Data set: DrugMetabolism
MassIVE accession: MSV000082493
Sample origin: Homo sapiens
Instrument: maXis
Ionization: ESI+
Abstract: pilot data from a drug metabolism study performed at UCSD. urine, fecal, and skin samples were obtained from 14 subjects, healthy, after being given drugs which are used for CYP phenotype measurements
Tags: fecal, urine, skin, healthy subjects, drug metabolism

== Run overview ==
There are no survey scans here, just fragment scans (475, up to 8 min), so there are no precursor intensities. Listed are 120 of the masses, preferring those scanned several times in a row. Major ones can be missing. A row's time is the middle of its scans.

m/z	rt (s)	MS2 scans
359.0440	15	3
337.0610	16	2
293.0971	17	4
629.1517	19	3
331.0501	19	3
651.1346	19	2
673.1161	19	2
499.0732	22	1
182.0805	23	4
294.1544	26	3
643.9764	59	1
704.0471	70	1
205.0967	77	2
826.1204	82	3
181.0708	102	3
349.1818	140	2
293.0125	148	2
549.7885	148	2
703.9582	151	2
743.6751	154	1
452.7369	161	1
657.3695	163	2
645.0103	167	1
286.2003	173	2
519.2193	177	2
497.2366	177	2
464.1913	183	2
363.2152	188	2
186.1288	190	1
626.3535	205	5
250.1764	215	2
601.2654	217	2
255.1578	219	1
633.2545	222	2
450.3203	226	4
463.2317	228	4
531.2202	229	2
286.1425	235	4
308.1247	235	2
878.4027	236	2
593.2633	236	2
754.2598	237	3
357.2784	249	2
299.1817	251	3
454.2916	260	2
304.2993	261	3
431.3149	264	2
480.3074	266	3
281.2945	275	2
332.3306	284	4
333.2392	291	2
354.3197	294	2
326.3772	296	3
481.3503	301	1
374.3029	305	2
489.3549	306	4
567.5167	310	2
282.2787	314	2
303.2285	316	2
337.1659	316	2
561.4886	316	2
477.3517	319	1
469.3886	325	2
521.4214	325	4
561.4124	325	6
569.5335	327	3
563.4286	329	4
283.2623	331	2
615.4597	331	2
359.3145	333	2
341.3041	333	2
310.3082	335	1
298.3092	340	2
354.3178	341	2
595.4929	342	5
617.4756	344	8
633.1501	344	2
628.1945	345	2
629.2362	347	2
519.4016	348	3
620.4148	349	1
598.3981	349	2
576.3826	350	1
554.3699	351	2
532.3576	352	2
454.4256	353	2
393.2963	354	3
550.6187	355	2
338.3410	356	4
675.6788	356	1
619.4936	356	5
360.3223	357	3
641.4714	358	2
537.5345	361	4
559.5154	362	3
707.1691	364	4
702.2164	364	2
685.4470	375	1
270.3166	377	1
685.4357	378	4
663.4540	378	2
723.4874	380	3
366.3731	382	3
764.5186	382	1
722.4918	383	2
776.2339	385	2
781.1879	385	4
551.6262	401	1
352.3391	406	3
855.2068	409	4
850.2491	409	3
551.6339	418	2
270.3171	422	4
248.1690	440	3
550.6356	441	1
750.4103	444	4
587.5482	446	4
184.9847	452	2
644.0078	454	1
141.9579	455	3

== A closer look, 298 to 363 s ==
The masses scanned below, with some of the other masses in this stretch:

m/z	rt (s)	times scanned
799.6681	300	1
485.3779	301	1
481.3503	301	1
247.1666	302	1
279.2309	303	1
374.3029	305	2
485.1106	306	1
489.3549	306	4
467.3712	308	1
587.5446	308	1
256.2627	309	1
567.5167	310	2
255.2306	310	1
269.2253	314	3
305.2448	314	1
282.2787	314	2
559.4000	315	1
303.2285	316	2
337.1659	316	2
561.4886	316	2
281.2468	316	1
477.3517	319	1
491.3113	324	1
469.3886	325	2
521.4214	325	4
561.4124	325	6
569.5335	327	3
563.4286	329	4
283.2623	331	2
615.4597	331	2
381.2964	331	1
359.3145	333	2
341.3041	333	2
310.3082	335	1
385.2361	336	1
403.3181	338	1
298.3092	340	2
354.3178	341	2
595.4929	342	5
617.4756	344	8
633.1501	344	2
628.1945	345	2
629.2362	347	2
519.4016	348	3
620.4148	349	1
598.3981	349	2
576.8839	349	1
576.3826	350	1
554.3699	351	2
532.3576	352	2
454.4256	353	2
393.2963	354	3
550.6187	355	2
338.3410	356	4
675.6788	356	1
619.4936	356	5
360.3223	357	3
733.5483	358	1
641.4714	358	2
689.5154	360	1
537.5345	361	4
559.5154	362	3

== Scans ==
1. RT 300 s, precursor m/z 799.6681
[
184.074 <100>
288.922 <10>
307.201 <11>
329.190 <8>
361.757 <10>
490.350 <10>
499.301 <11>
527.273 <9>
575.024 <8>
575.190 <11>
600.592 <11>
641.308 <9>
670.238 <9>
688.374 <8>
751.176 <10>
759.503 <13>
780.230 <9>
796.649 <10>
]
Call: Lipid: SM 41:2;O2 (C46H91N2O6P, [M+H]+). Sum composition; the individual chains are not resolved.

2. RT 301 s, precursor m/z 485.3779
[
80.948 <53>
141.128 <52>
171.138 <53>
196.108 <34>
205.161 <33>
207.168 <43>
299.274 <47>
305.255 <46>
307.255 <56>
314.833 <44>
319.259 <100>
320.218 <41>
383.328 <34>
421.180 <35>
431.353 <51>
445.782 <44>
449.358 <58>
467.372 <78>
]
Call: Mass differences fit 2 H2O to 449.358. Fragments with one fitting formula: 141.128 C9H17O+. No confident formula. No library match.

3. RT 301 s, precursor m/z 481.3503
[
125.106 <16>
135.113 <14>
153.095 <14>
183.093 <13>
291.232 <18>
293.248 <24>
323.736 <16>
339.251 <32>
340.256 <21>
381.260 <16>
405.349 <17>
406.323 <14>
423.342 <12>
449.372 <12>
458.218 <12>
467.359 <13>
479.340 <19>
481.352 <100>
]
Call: No confident formula. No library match.

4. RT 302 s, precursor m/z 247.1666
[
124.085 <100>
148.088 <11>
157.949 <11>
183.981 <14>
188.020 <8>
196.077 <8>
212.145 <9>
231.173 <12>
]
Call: Best ion formula, uncertain: C12H19N6+. A better scan would help confirm this. Confidence 0.83.
Peak assignments:
m/z 124.085 C6H10N3+

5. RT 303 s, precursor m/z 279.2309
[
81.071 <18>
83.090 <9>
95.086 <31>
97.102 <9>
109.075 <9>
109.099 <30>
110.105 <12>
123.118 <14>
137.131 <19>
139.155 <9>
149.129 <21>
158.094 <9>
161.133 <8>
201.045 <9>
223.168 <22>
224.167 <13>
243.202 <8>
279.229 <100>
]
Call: Ion formula C18H31O2+; adduct and structure open.

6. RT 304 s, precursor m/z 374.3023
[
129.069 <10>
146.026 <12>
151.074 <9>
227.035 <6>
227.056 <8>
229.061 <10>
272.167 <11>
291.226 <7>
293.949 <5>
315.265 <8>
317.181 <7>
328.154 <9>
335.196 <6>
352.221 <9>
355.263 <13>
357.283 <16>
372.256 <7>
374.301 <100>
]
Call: Ion formula C22H41NNaO2+; adduct and structure open. This ion alone may not settle the call.

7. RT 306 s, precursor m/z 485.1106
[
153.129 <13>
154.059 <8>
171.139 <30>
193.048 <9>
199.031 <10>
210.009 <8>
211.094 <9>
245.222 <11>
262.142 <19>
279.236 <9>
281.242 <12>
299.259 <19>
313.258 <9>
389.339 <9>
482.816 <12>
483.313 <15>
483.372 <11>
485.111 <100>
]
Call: Best ion formula, uncertain: C23H21F3N2NaO3S+. This ion alone may not settle the call.

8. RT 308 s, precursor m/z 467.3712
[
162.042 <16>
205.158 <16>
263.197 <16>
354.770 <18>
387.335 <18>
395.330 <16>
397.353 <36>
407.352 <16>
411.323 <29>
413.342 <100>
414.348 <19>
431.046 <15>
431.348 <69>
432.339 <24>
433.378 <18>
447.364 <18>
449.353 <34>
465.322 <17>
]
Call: Best ion formula, uncertain: C28H51O5+. Much of the strong signal is not assigned to this ion.

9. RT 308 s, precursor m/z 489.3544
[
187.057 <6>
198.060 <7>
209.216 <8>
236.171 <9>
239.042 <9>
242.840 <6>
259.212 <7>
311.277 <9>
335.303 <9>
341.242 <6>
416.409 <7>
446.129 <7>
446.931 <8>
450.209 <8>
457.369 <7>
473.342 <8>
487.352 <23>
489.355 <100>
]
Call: Best ion formula, uncertain: C30H49O5+. A better scan would help confirm this.

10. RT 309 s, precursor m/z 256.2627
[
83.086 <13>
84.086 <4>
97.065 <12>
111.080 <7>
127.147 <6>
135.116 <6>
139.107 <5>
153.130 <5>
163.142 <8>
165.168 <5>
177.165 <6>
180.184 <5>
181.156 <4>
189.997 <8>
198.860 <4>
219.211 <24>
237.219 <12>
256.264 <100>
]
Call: Best ion formula, uncertain: C16H34NO+. A better scan would help confirm this.

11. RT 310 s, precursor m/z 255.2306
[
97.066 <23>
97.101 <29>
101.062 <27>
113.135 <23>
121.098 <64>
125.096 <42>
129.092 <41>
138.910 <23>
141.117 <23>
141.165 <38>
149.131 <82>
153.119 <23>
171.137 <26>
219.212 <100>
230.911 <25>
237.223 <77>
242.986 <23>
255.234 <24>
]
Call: Ion formula C16H31O2+; adduct and structure open. Much of the strong signal is not assigned to this ion.

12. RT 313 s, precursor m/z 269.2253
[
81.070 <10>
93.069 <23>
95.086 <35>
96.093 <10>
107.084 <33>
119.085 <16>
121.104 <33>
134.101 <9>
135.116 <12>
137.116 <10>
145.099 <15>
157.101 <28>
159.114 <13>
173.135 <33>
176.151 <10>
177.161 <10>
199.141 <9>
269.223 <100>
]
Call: Ion formula C20H29+; adduct and structure open.

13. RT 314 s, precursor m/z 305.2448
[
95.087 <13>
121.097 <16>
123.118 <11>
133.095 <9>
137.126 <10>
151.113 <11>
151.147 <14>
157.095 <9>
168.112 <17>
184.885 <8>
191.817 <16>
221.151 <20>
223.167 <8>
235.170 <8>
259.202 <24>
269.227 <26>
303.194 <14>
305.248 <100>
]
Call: Ion formula C20H33O2+; adduct and structure open. A better scan would help confirm this.

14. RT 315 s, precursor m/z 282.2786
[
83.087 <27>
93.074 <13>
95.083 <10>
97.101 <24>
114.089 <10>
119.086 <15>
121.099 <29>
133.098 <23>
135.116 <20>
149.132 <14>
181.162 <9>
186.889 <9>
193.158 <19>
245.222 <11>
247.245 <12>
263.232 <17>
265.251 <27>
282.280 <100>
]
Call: Best ion formula, uncertain: C18H36NO+.

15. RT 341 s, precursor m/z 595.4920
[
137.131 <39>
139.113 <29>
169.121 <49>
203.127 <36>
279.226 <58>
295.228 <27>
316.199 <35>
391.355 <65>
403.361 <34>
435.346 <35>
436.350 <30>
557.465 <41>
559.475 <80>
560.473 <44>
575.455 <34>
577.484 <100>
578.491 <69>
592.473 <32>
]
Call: Best ion formula, uncertain: C36H67O6+. Confidence 0.55.
Peak assignments:
m/z 577.484 C36H65O5+ (H2O lost)
m/z 559.475 C36H63O4+ (2 H2O lost)
m/z 435.346 C27H47O4+
m/z 391.355 C26H47O2+
m/z 295.228 C18H31O3+
m/z 203.127 C10H19O4+
m/z 169.121 C10H17O2+
m/z 139.113 C9H15O+
m/z 137.131 C10H17+

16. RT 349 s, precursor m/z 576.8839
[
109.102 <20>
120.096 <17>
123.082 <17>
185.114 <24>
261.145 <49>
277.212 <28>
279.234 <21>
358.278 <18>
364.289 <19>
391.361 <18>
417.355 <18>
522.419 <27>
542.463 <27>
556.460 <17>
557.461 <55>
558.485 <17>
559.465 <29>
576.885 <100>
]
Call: Fragments with one fitting formula: 109.102 C8H13+. No confident formula. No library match.

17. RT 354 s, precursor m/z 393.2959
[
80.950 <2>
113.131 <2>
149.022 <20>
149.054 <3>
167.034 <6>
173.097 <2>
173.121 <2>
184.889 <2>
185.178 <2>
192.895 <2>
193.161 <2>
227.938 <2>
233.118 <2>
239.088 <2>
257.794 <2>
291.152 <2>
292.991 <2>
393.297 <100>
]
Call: Best ion formula, uncertain: C22H42NaO4+. A better scan would help confirm this.

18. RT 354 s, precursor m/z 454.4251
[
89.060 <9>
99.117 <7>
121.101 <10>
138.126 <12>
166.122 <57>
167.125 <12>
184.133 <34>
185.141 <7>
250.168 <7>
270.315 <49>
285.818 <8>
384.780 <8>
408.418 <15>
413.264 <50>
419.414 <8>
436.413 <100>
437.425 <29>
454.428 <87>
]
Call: Best ion formula, uncertain: C28H56NO3+. Confidence 0.83.
Peak assignments:
m/z 454.428 precursor
m/z 436.413 C28H54NO2+ (H2O lost)
m/z 408.418 C27H54NO+ (CH2O2 lost)
m/z 270.315 C18H40N+
m/z 184.133 C10H18NO2+
m/z 166.122 C10H16NO+
m/z 138.126 C9H16N+
m/z 121.101 C9H13+
m/z 99.117 C7H15+

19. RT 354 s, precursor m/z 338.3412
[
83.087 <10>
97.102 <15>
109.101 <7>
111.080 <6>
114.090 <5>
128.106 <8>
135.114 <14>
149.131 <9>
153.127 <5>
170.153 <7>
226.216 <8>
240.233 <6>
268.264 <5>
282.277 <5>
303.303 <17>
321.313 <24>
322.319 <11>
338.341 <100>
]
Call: Ion formula C22H44NO+; adduct and structure open. Confidence 0.98.
Peak assignments:
m/z 338.341 precursor
m/z 321.313 C22H41O+ (NH3 lost)
m/z 303.303 C22H39+ (H2O + NH3 lost)
m/z 282.277 C18H36NO+ (C4H8 lost)
m/z 268.264 C17H34NO+ (C5H10 lost)
m/z 240.233 C15H30NO+ (C7H14 lost)
m/z 226.216 C14H28NO+
m/z 170.153 C10H20NO+
m/z 153.127 C10H17O+
m/z 149.131 C11H17+
m/z 128.106 C7H14NO+
m/z 114.090 C6H12NO+
m/z 111.080 C7H11O+
m/z 109.101 C8H13+
m/z 97.102 C7H13+
m/z 83.087 C6H11+

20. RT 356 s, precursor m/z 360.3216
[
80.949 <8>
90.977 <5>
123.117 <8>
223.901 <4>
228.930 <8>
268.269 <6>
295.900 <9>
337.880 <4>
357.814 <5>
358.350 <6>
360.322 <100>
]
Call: Ion formula C22H43NNaO+; adduct and structure open. This ion alone may not settle the call.

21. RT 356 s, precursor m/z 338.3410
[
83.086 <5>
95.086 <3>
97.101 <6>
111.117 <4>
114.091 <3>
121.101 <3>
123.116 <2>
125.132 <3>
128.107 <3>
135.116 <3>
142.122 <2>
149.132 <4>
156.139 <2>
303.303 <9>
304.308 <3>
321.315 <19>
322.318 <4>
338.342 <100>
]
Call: FA 22:1 amide, C22H43NO, [M+H]+ (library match). The chain is known only by its carbons and double bonds.
Peak assignments:
m/z 338.342 precursor
m/z 321.315 C22H41O+ (NH3 lost)
m/z 303.303 C22H39+ (H2O + NH3 lost)
m/z 156.139 C9H18NO+
m/z 149.132 C11H17+
m/z 142.122 C8H16NO+
m/z 135.116 C10H15+
m/z 128.107 C7H14NO+
m/z 125.132 C9H17+
m/z 123.116 C9H15+
m/z 121.101 C9H13+
m/z 114.091 C6H12NO+
m/z 111.117 C8H15+
m/z 97.101 C7H13+
m/z 95.086 C7H11+
m/z 83.086 C6H11+

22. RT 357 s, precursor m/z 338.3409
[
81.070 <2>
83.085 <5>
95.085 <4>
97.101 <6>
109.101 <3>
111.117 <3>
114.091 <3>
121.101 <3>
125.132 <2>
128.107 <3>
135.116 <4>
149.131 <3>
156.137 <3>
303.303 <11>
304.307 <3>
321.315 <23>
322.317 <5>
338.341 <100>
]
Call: FA 22:1 amide, C22H43NO, [M+H]+ (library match).
Peak assignments:
m/z 338.341 precursor
m/z 321.315 C22H41O+ (NH3 lost)
m/z 303.303 C22H39+ (H2O + NH3 lost)
m/z 156.137 C9H18NO+
m/z 149.131 C11H17+
m/z 135.116 C10H15+
m/z 128.107 C7H14NO+
m/z 125.132 C9H17+
m/z 121.101 C9H13+
m/z 114.091 C6H12NO+
m/z 111.117 C8H15+
m/z 109.101 C8H13+
m/z 97.101 C7H13+
m/z 95.085 C7H11+
m/z 83.085 C6H11+
m/z 81.070 C6H9+

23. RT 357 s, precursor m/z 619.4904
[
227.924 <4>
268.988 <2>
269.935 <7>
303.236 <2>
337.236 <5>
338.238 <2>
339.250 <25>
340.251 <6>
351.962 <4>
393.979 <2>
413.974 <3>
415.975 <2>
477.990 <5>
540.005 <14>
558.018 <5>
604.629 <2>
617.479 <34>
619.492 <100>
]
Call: Best ion formula, uncertain: C38H67O6+. A better scan would help confirm this.

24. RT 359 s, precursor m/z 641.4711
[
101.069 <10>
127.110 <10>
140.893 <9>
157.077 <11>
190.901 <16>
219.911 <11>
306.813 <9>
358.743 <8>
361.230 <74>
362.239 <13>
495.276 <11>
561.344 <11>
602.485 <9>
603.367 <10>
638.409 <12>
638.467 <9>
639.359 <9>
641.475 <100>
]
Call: Best ion formula, uncertain: C40H65O6+. A better scan would help confirm this. Much of the strong signal is not assigned to this ion.

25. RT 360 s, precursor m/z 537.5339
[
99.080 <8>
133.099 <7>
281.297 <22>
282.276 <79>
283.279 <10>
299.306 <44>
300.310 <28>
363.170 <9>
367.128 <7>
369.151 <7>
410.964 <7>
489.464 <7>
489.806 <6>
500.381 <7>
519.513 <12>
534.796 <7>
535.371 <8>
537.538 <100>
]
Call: Best ion formula, uncertain: C34H69N2O2+. Confidence 0.55.
Peak assignments:
m/z 537.538 precursor
m/z 299.306 C18H39N2O+
m/z 282.276 C18H36NO+
m/z 281.297 C18H37N2+
m/z 133.099 C10H13+
m/z 99.080 C6H11O+
Possible structures for C34H68N2O2 [M+H]+ (probability):
32% N-[2-(hexadecanoylamino)ethyl]hexadecanamide, CCCCCCCCCCCCCCCC(=O)NCCNC(=O)CCCCCCCCCCCCCCC
68% other

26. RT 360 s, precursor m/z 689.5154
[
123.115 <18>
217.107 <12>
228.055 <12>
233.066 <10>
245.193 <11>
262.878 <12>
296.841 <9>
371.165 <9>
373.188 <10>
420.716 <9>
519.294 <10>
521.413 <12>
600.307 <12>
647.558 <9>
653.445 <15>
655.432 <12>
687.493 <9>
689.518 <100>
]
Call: Best ion formula, uncertain: C36H74NaO10+. This ion alone may not settle the call.

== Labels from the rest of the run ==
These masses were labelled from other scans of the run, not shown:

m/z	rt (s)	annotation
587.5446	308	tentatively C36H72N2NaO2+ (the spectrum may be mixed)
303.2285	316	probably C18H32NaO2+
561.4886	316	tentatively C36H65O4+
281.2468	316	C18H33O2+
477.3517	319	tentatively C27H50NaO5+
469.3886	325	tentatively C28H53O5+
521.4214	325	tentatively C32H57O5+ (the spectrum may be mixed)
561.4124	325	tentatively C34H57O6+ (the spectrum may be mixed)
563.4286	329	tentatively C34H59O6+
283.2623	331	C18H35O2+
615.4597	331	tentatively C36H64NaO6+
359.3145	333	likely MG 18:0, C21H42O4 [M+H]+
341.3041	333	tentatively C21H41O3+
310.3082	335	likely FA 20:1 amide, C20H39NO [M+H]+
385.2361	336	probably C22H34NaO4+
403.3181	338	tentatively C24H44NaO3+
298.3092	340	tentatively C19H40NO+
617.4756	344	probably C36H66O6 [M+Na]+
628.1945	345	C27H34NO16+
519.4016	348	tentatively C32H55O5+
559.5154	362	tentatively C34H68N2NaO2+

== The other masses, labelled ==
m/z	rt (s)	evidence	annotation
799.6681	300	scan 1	SM 41:2;O2, C46H91N2O6P [M+H]+
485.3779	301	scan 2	unknown
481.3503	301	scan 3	unknown
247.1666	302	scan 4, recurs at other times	tentatively C12H19N6+ (perhaps background, or a peak's tail)
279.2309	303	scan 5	probably C18H31O2+
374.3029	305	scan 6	probably C22H41NNaO2+
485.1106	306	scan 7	tentatively C23H21F3N2NaO3S+
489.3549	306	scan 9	tentatively C30H49O5+
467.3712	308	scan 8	tentatively C28H51O5+ (the spectrum may be mixed)
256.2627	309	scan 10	tentatively C16H34NO+
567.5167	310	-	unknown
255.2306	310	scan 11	probably C16H31O2+ (the spectrum may be mixed)
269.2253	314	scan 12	probably C20H29+
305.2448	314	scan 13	probably C20H33O2+
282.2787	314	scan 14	tentatively C18H36NO+
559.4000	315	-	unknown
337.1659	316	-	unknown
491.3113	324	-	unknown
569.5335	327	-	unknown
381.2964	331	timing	probably [M+Na]+ of the molecule that gives 359.3145 (likely MG 18:0)
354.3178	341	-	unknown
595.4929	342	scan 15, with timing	probably [M+H]+ of the molecule that gives 617.4756 (C36H66O6)
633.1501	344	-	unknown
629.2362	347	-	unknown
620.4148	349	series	likely a PEG-type polymer or detergent, one of a series 44.026 Da apart in neutral mass
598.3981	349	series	likely a PEG-type polymer or detergent, one of a series 44.026 Da apart in neutral mass
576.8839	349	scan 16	unknown
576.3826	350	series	likely a PEG-type polymer or detergent, one of a series 44.026 Da apart in neutral mass
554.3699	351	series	likely a PEG-type polymer or detergent, one of a series 44.026 Da apart in neutral mass
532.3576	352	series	likely a PEG-type polymer or detergent, one of a series 44.026 Da apart in neutral mass
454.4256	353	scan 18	tentatively C28H56NO3+
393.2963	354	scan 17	tentatively C22H42NaO4+
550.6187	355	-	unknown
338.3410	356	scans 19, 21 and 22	putatively FA 22:1 amide, C22H43NO [M+H]+, usually a lab contaminant
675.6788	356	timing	probably [2M+H]+ of the molecule that gives 338.3410 (putatively FA 22:1 amide), usually a lab contaminant
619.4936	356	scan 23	tentatively C38H67O6+
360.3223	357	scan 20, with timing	probably [M+Na]+ of the molecule that gives 338.3410 (putatively FA 22:1 amide), usually a lab contaminant
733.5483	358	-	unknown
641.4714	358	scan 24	tentatively C40H65O6+ (the spectrum may be mixed)
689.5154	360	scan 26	tentatively C36H74NaO10+
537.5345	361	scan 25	tentatively C34H69N2O2+

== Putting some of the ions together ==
- At 333 s, 2 masses probably come from one molecule, likely MG 18:0 (C21H42O4): 359.3145 [M+H]+ and 381.2964 [M+Na]+.
- At 344 s, 2 masses probably come from one molecule, C36H66O6: 617.4756 [M+Na]+ and 595.4929 [M+H]+.
- At 356 s, 3 masses probably come from one molecule, putatively FA 22:1 amide (C22H43NO), usually a lab contaminant: 338.3410 [M+H]+, 360.3223 [M+Na]+ and 675.6788 [2M+H]+.